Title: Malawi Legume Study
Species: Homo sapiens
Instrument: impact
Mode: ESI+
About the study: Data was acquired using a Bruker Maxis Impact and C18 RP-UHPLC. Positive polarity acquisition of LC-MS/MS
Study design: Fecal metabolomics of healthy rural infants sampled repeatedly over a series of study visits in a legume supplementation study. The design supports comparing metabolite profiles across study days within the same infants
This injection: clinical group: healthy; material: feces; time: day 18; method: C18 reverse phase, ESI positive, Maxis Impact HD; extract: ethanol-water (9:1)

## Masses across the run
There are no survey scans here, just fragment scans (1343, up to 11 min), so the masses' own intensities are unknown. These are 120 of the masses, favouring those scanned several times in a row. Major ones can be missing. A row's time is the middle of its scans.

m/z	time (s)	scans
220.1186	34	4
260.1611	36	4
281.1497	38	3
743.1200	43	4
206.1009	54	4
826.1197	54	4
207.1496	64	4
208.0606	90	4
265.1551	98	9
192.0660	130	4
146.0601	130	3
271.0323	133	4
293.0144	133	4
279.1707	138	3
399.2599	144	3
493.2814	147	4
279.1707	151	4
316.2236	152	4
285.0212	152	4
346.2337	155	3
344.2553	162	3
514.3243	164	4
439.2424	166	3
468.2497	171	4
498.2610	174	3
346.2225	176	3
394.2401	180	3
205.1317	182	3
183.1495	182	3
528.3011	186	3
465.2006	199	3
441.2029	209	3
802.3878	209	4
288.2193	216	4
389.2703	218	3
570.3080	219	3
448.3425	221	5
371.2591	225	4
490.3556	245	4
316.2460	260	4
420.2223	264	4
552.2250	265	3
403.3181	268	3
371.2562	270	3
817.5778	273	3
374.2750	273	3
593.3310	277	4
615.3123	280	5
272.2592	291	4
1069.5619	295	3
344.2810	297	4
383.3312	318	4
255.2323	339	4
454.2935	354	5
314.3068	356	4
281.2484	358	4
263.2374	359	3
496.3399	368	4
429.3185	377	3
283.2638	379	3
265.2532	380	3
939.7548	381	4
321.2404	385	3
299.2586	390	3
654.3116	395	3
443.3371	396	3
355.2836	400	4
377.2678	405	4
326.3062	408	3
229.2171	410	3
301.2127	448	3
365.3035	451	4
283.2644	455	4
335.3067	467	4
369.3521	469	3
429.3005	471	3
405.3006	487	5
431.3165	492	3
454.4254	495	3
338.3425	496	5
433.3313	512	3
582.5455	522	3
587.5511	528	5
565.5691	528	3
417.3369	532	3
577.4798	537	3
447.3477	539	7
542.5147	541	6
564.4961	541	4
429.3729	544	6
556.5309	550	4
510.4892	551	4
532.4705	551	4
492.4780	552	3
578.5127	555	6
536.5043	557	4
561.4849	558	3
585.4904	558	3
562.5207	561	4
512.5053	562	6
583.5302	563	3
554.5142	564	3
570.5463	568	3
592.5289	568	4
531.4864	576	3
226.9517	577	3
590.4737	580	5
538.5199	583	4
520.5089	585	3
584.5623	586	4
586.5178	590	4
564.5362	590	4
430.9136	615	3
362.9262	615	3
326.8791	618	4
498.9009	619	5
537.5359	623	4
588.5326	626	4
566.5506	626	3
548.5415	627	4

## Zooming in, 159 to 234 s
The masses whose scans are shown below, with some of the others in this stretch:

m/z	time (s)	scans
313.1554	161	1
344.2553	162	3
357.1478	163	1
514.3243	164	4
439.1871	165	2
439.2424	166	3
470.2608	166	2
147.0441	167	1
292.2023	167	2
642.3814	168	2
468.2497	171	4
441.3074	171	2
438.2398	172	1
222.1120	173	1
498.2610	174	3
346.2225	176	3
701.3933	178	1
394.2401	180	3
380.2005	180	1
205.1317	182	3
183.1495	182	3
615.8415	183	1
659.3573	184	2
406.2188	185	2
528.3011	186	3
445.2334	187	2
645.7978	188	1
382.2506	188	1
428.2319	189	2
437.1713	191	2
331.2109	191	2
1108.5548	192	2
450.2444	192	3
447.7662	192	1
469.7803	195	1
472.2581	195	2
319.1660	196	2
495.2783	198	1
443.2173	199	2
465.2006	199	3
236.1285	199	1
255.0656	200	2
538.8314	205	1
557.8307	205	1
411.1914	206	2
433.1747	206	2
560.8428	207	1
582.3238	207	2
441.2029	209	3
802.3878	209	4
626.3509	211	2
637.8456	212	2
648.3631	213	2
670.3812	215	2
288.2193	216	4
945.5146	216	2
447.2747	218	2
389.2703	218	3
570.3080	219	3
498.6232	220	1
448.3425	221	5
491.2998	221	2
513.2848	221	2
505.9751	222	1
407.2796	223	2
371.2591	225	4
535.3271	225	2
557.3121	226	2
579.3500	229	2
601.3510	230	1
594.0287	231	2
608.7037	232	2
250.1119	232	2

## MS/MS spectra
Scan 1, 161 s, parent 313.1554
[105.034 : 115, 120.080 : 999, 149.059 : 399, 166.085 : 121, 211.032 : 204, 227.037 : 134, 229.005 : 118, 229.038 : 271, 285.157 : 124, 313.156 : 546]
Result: Ion C18H21N2O3+, likely [M+H]+ of C18H20N2O3; structure open. Confidence 0.94.
Annotated peaks:
- 313.156: C18H21N2O3+ precursor
- 149.059: C9H9O2+
- 120.080: C8H10N+
- 105.034: C7H5O+
Chance of each structure for C18H20N2O3 [M+H]+:
- 0.26 Phe-Phe, NC(Cc1ccccc1)C(=O)NC(Cc1ccccc1)C(=O)O
- 0.74 none of these

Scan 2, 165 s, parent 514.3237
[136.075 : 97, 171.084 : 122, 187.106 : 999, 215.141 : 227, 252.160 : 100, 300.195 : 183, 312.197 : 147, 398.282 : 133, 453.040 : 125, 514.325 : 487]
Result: Ion C24H44N5O7+, likely [M+H]+ of C24H43N5O7; structure open. This scan alone may not settle the call. Confidence 0.74.
Annotated peaks:
- 514.325: C24H44N5O7+ precursor
- 252.160: C14H22NO3+
- 215.141: C13H17N3+•
- 136.075: C8H10NO+

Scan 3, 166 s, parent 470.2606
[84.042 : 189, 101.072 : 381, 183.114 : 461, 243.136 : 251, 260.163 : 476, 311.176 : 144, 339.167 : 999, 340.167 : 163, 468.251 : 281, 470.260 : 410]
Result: Ion C21H36N5O7+, likely [M+H]+ of C21H35N5O7; structure open. Confidence 0.92. Class: Polypeptides.
Annotated peaks:
- 470.260: C21H36N5O7+ precursor
- 340.167: C19H22N3O3+
- 339.167: C15H23N4O5+
- 311.176: C19H23N2O2+
- 260.163: C16H22NO2+
- 183.114: C9H15N2O2+
- 101.072: C4H9N2O+
Chance of each structure for C21H35N5O7 [M+H]+:
- 0.12 CC(C)CC(NC(=O)C(CCC(N)=O)NC(=O)C(NC(=O)C1CCC(=O)N1)C(C)C)C(=O)O (in silico)
- 0.07 CCC(C)C(NC(=O)C(CCC(N)=O)NC(=O)C(NC(=O)C1CCC(=O)N1)C(C)C)C(=O)O (in silico)
- 0.81 none of these

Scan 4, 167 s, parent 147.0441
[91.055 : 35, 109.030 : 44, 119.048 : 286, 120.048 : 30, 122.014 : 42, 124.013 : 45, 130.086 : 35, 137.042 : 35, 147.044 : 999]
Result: The ion is C9H7O2+. May be an in-source fragment. Confidence 1.00.
Annotated peaks:
- 147.044: C9H7O2+ precursor
- 119.048: C8H7O+ (loss of CO)
- 91.055: C7H7+ (loss of C2O2)

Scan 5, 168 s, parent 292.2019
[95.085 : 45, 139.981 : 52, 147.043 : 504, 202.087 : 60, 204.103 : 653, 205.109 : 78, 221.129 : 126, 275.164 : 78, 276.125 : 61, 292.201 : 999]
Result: Ion C16H26N3O2+, likely [M+H]+ of C16H25N3O2; structure open.

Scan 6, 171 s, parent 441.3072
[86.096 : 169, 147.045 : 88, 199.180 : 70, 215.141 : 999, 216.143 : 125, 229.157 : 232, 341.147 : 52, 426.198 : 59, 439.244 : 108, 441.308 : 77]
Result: Ion formula probably C22H41N4O5+. This scan alone may not settle the call. Confidence 0.64.
Annotated peaks:
- 441.308: C22H41N4O5+ precursor
- 229.157: C14H19N3+•
- 215.141: C13H17N3+•
- 199.180: C11H23N2O+
- 86.096: C5H12N+

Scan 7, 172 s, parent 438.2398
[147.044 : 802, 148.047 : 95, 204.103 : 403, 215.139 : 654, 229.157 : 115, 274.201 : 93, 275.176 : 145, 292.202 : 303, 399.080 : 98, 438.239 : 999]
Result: Likely Dicoumaroyl Spermidine, O=C(C=Cc1ccc(O)cc1)NCCCCNCCCNC(=O)C=Cc1ccc(O)cc1 (C25H31N3O4, [M+H]+). Confidence 0.79.
Annotated peaks:
- 438.239: C25H32N3O4+ precursor
- 292.202: C16H26N3O2+
- 275.176: C16H23N2O2+
- 215.139: C10H19N2O3+
- 204.103: C12H14NO2+ (piece *CCCNC(=O)C=Cc1ccc(O)cc1)
- 147.044: C9H7O2+ coumaroyl acylium
Chance of each structure for C25H31N3O4 [M+H]+:
- 0.79 Dicoumaroyl Spermidine, O=C(C=Cc1ccc(O)cc1)NCCCCNCCCNC(=O)C=Cc1ccc(O)cc1
- 0.05 O=C1CC(c2ccc(O)cc2)NCCCN(C(=O)C=Cc2ccc(O)cc2)CCCCN1
- 0.04 NCCCNCCCCN(C(=O)C=Cc1ccc(O)cc1)C(=O)C=Cc1ccc(O)cc1
- 0.12 none of these

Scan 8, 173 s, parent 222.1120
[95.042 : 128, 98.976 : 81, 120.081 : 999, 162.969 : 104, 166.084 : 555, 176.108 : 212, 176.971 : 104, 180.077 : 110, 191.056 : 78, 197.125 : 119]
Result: The ion is C12H16NO3+. This scan alone may not settle the call.

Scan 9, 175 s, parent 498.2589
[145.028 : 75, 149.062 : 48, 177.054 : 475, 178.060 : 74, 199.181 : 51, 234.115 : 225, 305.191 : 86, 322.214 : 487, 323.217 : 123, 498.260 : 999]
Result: Ion C27H36N3O6+, likely [M+H]+ of C27H35N3O6; structure open. Confidence 0.98.
Annotated peaks:
- 498.260: C27H36N3O6+ precursor
- 305.191: C22H25O+
- 234.115: C16H14N2+•
- 199.181: C11H23N2O+
- 177.054: C10H9O3+
- 145.028: C9H5O2+

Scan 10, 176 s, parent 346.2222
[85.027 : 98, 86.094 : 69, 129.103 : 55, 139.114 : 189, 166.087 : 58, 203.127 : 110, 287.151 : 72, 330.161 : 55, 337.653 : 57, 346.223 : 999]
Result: Ion formula probably C17H32NO6+. This scan alone may not settle the call.

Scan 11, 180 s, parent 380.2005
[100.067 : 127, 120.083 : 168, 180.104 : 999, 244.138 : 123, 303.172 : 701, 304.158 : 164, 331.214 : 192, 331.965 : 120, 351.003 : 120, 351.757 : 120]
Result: Not annotated.

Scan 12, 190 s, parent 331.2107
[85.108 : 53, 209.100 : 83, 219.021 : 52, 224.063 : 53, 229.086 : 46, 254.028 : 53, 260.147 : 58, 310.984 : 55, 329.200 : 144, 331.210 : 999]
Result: No confident match or formula.

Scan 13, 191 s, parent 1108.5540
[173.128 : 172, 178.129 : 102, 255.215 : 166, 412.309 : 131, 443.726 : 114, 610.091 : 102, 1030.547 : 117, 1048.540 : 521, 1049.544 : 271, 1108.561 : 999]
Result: Ion formula probably C52H86NO24+. This scan alone may not settle the call.

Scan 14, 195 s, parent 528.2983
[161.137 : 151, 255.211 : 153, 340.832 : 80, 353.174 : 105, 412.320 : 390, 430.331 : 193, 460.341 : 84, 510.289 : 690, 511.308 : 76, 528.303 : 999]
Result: Neutral losses: H2O to 510.289. Candidate ion formulas, none certain: C27H46NO7S+, score 0.37.

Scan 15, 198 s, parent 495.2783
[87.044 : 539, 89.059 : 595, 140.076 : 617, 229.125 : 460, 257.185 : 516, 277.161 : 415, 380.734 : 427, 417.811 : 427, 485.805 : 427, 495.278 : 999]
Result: Ion formula probably C27H43O6S+. This ion alone may not settle the call.

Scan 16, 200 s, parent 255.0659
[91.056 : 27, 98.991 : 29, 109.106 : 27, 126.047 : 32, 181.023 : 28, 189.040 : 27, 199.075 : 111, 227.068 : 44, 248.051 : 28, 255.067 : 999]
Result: The ion is C15H11O4+.

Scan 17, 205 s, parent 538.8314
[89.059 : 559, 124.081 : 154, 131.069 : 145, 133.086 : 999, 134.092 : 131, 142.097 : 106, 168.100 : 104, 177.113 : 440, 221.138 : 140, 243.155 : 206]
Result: Small ions: 142.097 C6H12N3O+, 89.059 C4H9O2+. Often a marker: 89.059 (polyethylene glycol unit); isomers are possible.

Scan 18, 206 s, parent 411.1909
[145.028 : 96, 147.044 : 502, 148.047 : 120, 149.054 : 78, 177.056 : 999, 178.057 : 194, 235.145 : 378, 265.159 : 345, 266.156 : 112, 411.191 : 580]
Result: Tentatively COc1cc(C=CC(=O)NCCCCNC(=O)C=Cc2ccc(O)cc2)ccc1O (C23H26N2O5, [M+H]+). Confidence 0.67.
Annotated peaks:
- 411.191: C23H27N2O5+ precursor
- 265.159: C19H21O+
- 235.145: C13H19N2O2+
- 177.056: C13H7N+•
- 147.044: C9H7O2+
- 145.028: C9H5O2+
Chance of each structure for C23H26N2O5 [M+H]+:
- 0.67 COc1cc(C=CC(=O)NCCCCNC(=O)C=Cc2ccc(O)cc2)ccc1O
- 0.04 Coumaroyl feruloylputrescine, COc1cc(C=CC(=O)N(CCCCN)C(=O)C=Cc2ccc(O)cc2)ccc1O
- 0.29 none of these

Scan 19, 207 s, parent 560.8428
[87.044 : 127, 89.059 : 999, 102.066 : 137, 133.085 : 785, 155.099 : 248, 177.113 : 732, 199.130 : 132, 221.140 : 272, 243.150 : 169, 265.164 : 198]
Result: Small ions: 89.059 C4H9O2+, 87.044 C4H7O2+. Often a marker: 89.059 (polyethylene glycol unit); isomers are possible.

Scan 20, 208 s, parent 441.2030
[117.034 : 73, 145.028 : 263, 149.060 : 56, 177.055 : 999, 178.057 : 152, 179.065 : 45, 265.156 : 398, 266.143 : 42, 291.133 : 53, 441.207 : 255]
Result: [M+H]+ of C24H28N2O6. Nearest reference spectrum Diferuloyl putrescine, COc1cc(C=CC(=O)NCCCCNC(=O)C=Cc2ccc(O)c(OC)c2)ccc1O; the fit is partial, so an isomer is as likely. Compound class: Phenols.
Annotated peaks:
- 265.156: C14H21N2O3+
- 177.055: C10H9O3+
- 149.060: C9H9O2+
- 145.028: C9H5O2+
- 117.034: C8H5O+

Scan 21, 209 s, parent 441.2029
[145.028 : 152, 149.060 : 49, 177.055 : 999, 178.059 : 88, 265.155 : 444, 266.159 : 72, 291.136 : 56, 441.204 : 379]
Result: Putatively Diferuloyl putrescine (C24H28N2O6, [M+H]+): COc1cc(C=CC(=O)NCCCCNC(=O)C=Cc2ccc(O)c(OC)c2)ccc1O.
Annotated peaks:
- 441.204: C24H29N2O6+ precursor
- 291.136: C20H19O2+
- 265.155: C14H21N2O3+ (piece *NCCCCNC(=O)C=Cc1ccc(O)c(OC)c1)
- 177.055: C10H9O3+ feruloyl acylium
- 149.060: C9H9O2+ (piece *C=Cc1ccc(O)c(OC)c1)
- 145.028: C9H5O2+

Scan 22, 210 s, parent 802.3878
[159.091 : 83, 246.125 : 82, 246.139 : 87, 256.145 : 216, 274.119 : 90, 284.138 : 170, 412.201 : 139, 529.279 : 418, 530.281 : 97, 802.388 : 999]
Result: Ion C40H52N9O9+, likely [M+H]+ of C40H51N9O9; structure open. Confidence 0.96. Class: Carboxylic acids and derivatives.
Annotated peaks:
- 802.388: C40H52N9O9+ precursor
- 274.119: C14H16N3O3+
- 256.145: C15H18N3O+
- 246.139: C19H18+•
- 159.091: C10H11N2+

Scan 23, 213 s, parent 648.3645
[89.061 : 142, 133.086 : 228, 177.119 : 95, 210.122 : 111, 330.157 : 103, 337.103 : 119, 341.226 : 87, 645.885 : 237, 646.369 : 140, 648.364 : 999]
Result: Not annotated.

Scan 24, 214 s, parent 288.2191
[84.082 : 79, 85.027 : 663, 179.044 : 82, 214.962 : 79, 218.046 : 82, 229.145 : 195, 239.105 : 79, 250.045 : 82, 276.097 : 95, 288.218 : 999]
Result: The ion is C15H30NO4+. This scan alone may not settle the call.

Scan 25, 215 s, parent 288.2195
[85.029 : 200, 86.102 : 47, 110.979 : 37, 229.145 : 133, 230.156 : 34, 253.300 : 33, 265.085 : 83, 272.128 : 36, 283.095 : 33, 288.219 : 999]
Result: Neutral losses: C3H9N to 229.145. Small ions: 85.029 C4H5O2+.

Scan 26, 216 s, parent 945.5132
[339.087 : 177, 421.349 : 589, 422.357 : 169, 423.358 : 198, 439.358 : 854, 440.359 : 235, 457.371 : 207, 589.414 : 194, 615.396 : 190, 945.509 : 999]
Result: The ion is C47H77O19+. This scan alone may not settle the call. Confidence 0.96.
Annotated peaks:
- 945.509: C47H77O19+ precursor
- 615.396: C29H59O13+
- 439.358: C30H47O2+
- 421.349: C23H49O6+
- 339.087: C19H15O6+
Chance of each structure for C47H76O19 [M+H]+:
- 0.34 Kudzusaponin SA2, CC1(C)CC2C3=CCC4C5(C)CCC(OC6OC(C(=O)O)C(O)C(O)C6OC6OC(CO)C(O)C(O)C6O)C(C)(CO)C5CCC4(C)C3(C)CCC2(C)C(OC2OCC(O)C(O)C2O)C1O
- 0.08 CC1(C)CC2C3=CCC4C5(C)CCC(OC6OC(C(=O)O)C(O)C(O)C6O)C(C)(CO)C5CCC4(C)C3(C)CCC2(C)C(OC2OCC(O)C(OC3OC(CO)C(O)C(O)C3O)C2O)C1O
- 0.07 CC1(C)CC2C3=CCC4C5(C)CCC(OC6OC(C(=O)O)C(O)C(O)C6OC6OC(CO)C(O)C(O)C6O)C(C)(CO)C5CCC4(C)C3(C)CCC2(C)C(O)C1OC1OCC(O)C(O)C1O
- 0.51 none of these

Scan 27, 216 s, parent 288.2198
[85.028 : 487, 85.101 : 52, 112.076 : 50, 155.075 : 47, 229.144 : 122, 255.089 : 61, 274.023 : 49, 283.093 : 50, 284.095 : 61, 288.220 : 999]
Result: Small ions: 85.101 C6H13+, 85.028 C4H5O2+.

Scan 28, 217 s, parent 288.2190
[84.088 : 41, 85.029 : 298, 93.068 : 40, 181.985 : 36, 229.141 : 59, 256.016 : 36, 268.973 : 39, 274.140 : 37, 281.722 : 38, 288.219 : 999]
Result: Small ions: 85.029 C4H5O2+.

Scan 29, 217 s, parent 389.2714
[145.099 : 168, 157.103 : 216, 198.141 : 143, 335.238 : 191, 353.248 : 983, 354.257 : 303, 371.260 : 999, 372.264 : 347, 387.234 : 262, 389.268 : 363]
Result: The ion is C24H37O4+. Confidence 1.00. Class: Steroids and steroid derivatives.
Annotated peaks:
- 389.268: C24H37O4+ precursor
- 371.260: C24H35O3+ (loss of H2O)
- 354.257: C24H34O2+•
- 353.248: C24H33O2+ (loss of 2 H2O)
- 335.238: C24H31O+ (loss of 3 H2O)
- 198.141: C15H18+•
Chance of each structure:
- 0.04 3beta-Hydroxy-11-oxo-5beta-chol-8-en-24-oic Acid, CC(CCC(=O)O)C1CCC2C3=C(C(=O)CC21C)C1(C)CCC(O)CC1CC3 as [M+H]+
- 0.04 3,12-Diketocholanic acid, CC(CCC(=O)O)C1CCC2C3CCC4CC(=O)CCC4(C)C3CC(=O)C12C as [M+H]+
- 0.03 3beta,7alpha,12alpha-Trihydroxychol-5-en-24-oic Acid, CC(CCC(=O)O)C1CCC2C3C(O)C=C4CC(O)CCC4(C)C3CC(O)C12C as [M+H-H2O]+
- 0.89 none of these

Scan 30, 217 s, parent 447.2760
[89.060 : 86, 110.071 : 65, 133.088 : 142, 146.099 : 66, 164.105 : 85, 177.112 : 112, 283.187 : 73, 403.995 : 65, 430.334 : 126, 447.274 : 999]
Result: Small ions: 110.071 C5H8N3+, 89.060 C4H9O2+. Often a marker: 110.071 (histidine immonium), 89.060 (polyethylene glycol unit); isomers are possible.

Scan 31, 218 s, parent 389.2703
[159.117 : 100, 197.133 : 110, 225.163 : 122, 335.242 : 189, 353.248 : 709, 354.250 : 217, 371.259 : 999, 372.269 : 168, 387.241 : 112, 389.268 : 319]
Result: The ion is C24H37O4+. Confidence 1.00.
Annotated peaks:
- 389.268: C24H37O4+ precursor
- 371.259: C24H35O3+ (loss of H2O)
- 353.248: C24H33O2+ (loss of 2 H2O)
- 225.163: C17H21+
- 197.133: C15H17+
- 159.117: C12H15+
Chance of each structure:
- 0.04 3beta-Hydroxy-11-oxo-5beta-chol-8-en-24-oic Acid, CC(CCC(=O)O)C1CCC2C3=C(C(=O)CC21C)C1(C)CCC(O)CC1CC3 as [M+H]+
- 0.04 3,12-Diketocholanic acid, CC(CCC(=O)O)C1CCC2C3CCC4CC(=O)CCC4(C)C3CC(=O)C12C as [M+H]+
- 0.03 3beta,7alpha,12alpha-Trihydroxychol-5-en-24-oic Acid, CC(CCC(=O)O)C1CCC2C3C(O)C=C4CC(O)CCC4(C)C3CC(O)C12C as [M+H-H2O]+
- 0.89 none of these

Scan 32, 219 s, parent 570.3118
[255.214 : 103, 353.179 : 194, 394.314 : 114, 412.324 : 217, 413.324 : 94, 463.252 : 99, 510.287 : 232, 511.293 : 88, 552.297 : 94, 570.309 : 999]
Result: Ion C29H48NO8S+, likely [M+H]+ of C29H47NO8S; structure open. Confidence 0.86. Class: Steroids and steroid derivatives.
Annotated peaks:
- 570.309: C29H48NO8S+ precursor
- 552.297: C29H46NO7S+ (loss of H2O)
- 510.287: C27H44NO6S+ (loss of C2H4O2)
- 463.252: C26H39O5S+
- 353.179: C19H29O4S+
- 255.214: C16H31S+

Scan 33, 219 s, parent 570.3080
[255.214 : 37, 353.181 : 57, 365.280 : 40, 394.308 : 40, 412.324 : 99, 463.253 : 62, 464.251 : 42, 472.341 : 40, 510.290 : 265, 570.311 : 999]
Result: Ion C29H48NO8S+, likely [M+H]+ of C29H47NO8S; structure open. Confidence 0.84. Class: Steroids and steroid derivatives. This scan alone may not settle the call.
Annotated peaks:
- 570.311: C29H48NO8S+ precursor
- 510.290: C27H44NO6S+ (loss of C2H4O2)
- 472.341: C29H46NO4+ (loss of H2O4S)
- 463.253: C26H39O5S+
- 394.308: C27H40NO+
- 255.214: C16H31S+

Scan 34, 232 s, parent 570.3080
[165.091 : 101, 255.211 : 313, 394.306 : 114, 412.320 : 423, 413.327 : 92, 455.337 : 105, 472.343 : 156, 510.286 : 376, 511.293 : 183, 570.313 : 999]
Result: Ion formula probably C29H48NO8S+. This scan alone may not settle the call. Confidence 0.79.
Annotated peaks:
- 570.313: C29H48NO8S+ precursor
- 511.293: C27H45NO6S+•
- 510.286: C27H44NO6S+ (loss of C2H4O2)
- 472.343: C29H46NO4+ (loss of H2O4S)
- 455.337: C26H47O6+
- 413.327: C24H45O5+
- 412.320: C27H42NO2+
- 394.306: C24H42O4+•
- 255.211: C19H27+
- 165.091: C10H13O2+

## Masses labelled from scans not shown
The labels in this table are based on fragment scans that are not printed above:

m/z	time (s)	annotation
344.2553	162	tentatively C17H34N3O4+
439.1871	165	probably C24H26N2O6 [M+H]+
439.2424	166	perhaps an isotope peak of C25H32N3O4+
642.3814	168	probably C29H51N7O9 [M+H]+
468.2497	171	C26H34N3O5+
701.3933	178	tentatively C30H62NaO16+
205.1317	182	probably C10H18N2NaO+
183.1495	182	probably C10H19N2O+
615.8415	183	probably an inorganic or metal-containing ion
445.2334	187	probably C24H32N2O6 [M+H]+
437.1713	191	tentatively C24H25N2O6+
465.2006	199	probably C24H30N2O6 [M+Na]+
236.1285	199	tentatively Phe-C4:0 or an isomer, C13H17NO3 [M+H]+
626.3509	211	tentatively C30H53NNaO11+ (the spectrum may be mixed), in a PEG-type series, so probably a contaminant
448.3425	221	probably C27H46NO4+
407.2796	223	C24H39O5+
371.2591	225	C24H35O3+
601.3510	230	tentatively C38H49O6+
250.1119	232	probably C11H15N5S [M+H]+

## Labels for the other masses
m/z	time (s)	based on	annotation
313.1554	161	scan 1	probably C18H20N2O3 [M+H]+
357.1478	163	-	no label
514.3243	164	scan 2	probably C24H43N5O7 [M+H]+
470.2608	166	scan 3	probably C21H35N5O7 [M+H]+
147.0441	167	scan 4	C9H7O2+
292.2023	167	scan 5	probably C16H25N3O2 [M+H]+
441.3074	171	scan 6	tentatively C22H41N4O5+
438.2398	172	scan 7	likely Dicoumaroyl Spermidine, C25H31N3O4 [M+H]+
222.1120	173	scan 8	probably C12H16NO3+
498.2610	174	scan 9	probably C27H35N3O6 [M+H]+
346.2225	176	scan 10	tentatively C17H32NO6+
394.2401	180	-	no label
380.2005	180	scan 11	no label
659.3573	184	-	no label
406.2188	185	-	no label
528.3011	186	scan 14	no label
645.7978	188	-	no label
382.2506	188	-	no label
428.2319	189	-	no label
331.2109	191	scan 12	no label
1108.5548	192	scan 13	tentatively C52H86NO24+
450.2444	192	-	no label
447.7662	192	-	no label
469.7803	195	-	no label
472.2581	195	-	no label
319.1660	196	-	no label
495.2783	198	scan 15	tentatively C27H43O6S+
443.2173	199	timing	probably [M+H]+ of the molecule that gives 465.2006 (C24H30N2O6)
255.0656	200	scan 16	probably C15H11O4+
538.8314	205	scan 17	no label
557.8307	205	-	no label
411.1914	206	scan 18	tentatively COc1cc(C=CC(=O)NCCCCNC(=O)C=Cc2ccc(O)cc2)ccc1O, C23H26N2O5 [M+H]+
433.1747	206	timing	probably [M+Na]+ of the molecule that gives 411.1914 (C23H26N2O5)
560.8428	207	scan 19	no label
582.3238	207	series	probably a PEG-type polymer or detergent, one of a series 44.026 Da apart in neutral mass
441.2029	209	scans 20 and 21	putatively Diferuloyl putrescine, C24H28N2O6 [M+H]+
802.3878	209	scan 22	probably C40H51N9O9 [M+H]+
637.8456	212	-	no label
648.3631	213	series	probably a PEG-type polymer or detergent, one of a series 44.026 Da apart in neutral mass
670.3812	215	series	probably a PEG-type polymer or detergent, one of a series 44.026 Da apart in neutral mass
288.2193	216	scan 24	probably C15H30NO4+
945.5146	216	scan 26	probably C47H77O19+
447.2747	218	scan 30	no label
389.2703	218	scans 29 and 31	C24H37O4+
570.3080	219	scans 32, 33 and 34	probably C29H47NO8S [M+H]+
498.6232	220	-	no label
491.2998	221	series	probably a PEG-type polymer or detergent, one of a series 44.026 Da apart in neutral mass
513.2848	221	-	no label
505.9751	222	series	probably a PEG-type polymer or detergent, one of a series 44.026 Da apart in neutral mass
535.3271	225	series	probably a PEG-type polymer or detergent, one of a series 44.026 Da apart in neutral mass
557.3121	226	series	probably a PEG-type polymer or detergent, one of a series 44.026 Da apart in neutral mass
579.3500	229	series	probably a PEG-type polymer or detergent, one of a series 44.026 Da apart in neutral mass
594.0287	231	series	probably a PEG-type polymer or detergent, one of a series 44.026 Da apart in neutral mass
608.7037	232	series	probably a PEG-type polymer or detergent, one of a series 44.026 Da apart in neutral mass

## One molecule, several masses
- At 199 s, 2 masses probably come from one molecule, C24H30N2O6: 465.2006 [M+Na]+ and 443.2173 [M+H]+.
- At 206 s, 2 masses probably come from one molecule, tentatively COc1cc(C=CC(=O)NCCCCNC(=O)C=Cc2ccc(O)cc2)ccc1O (C23H26N2O5): 411.1914 [M+H]+ and 433.1747 [M+Na]+.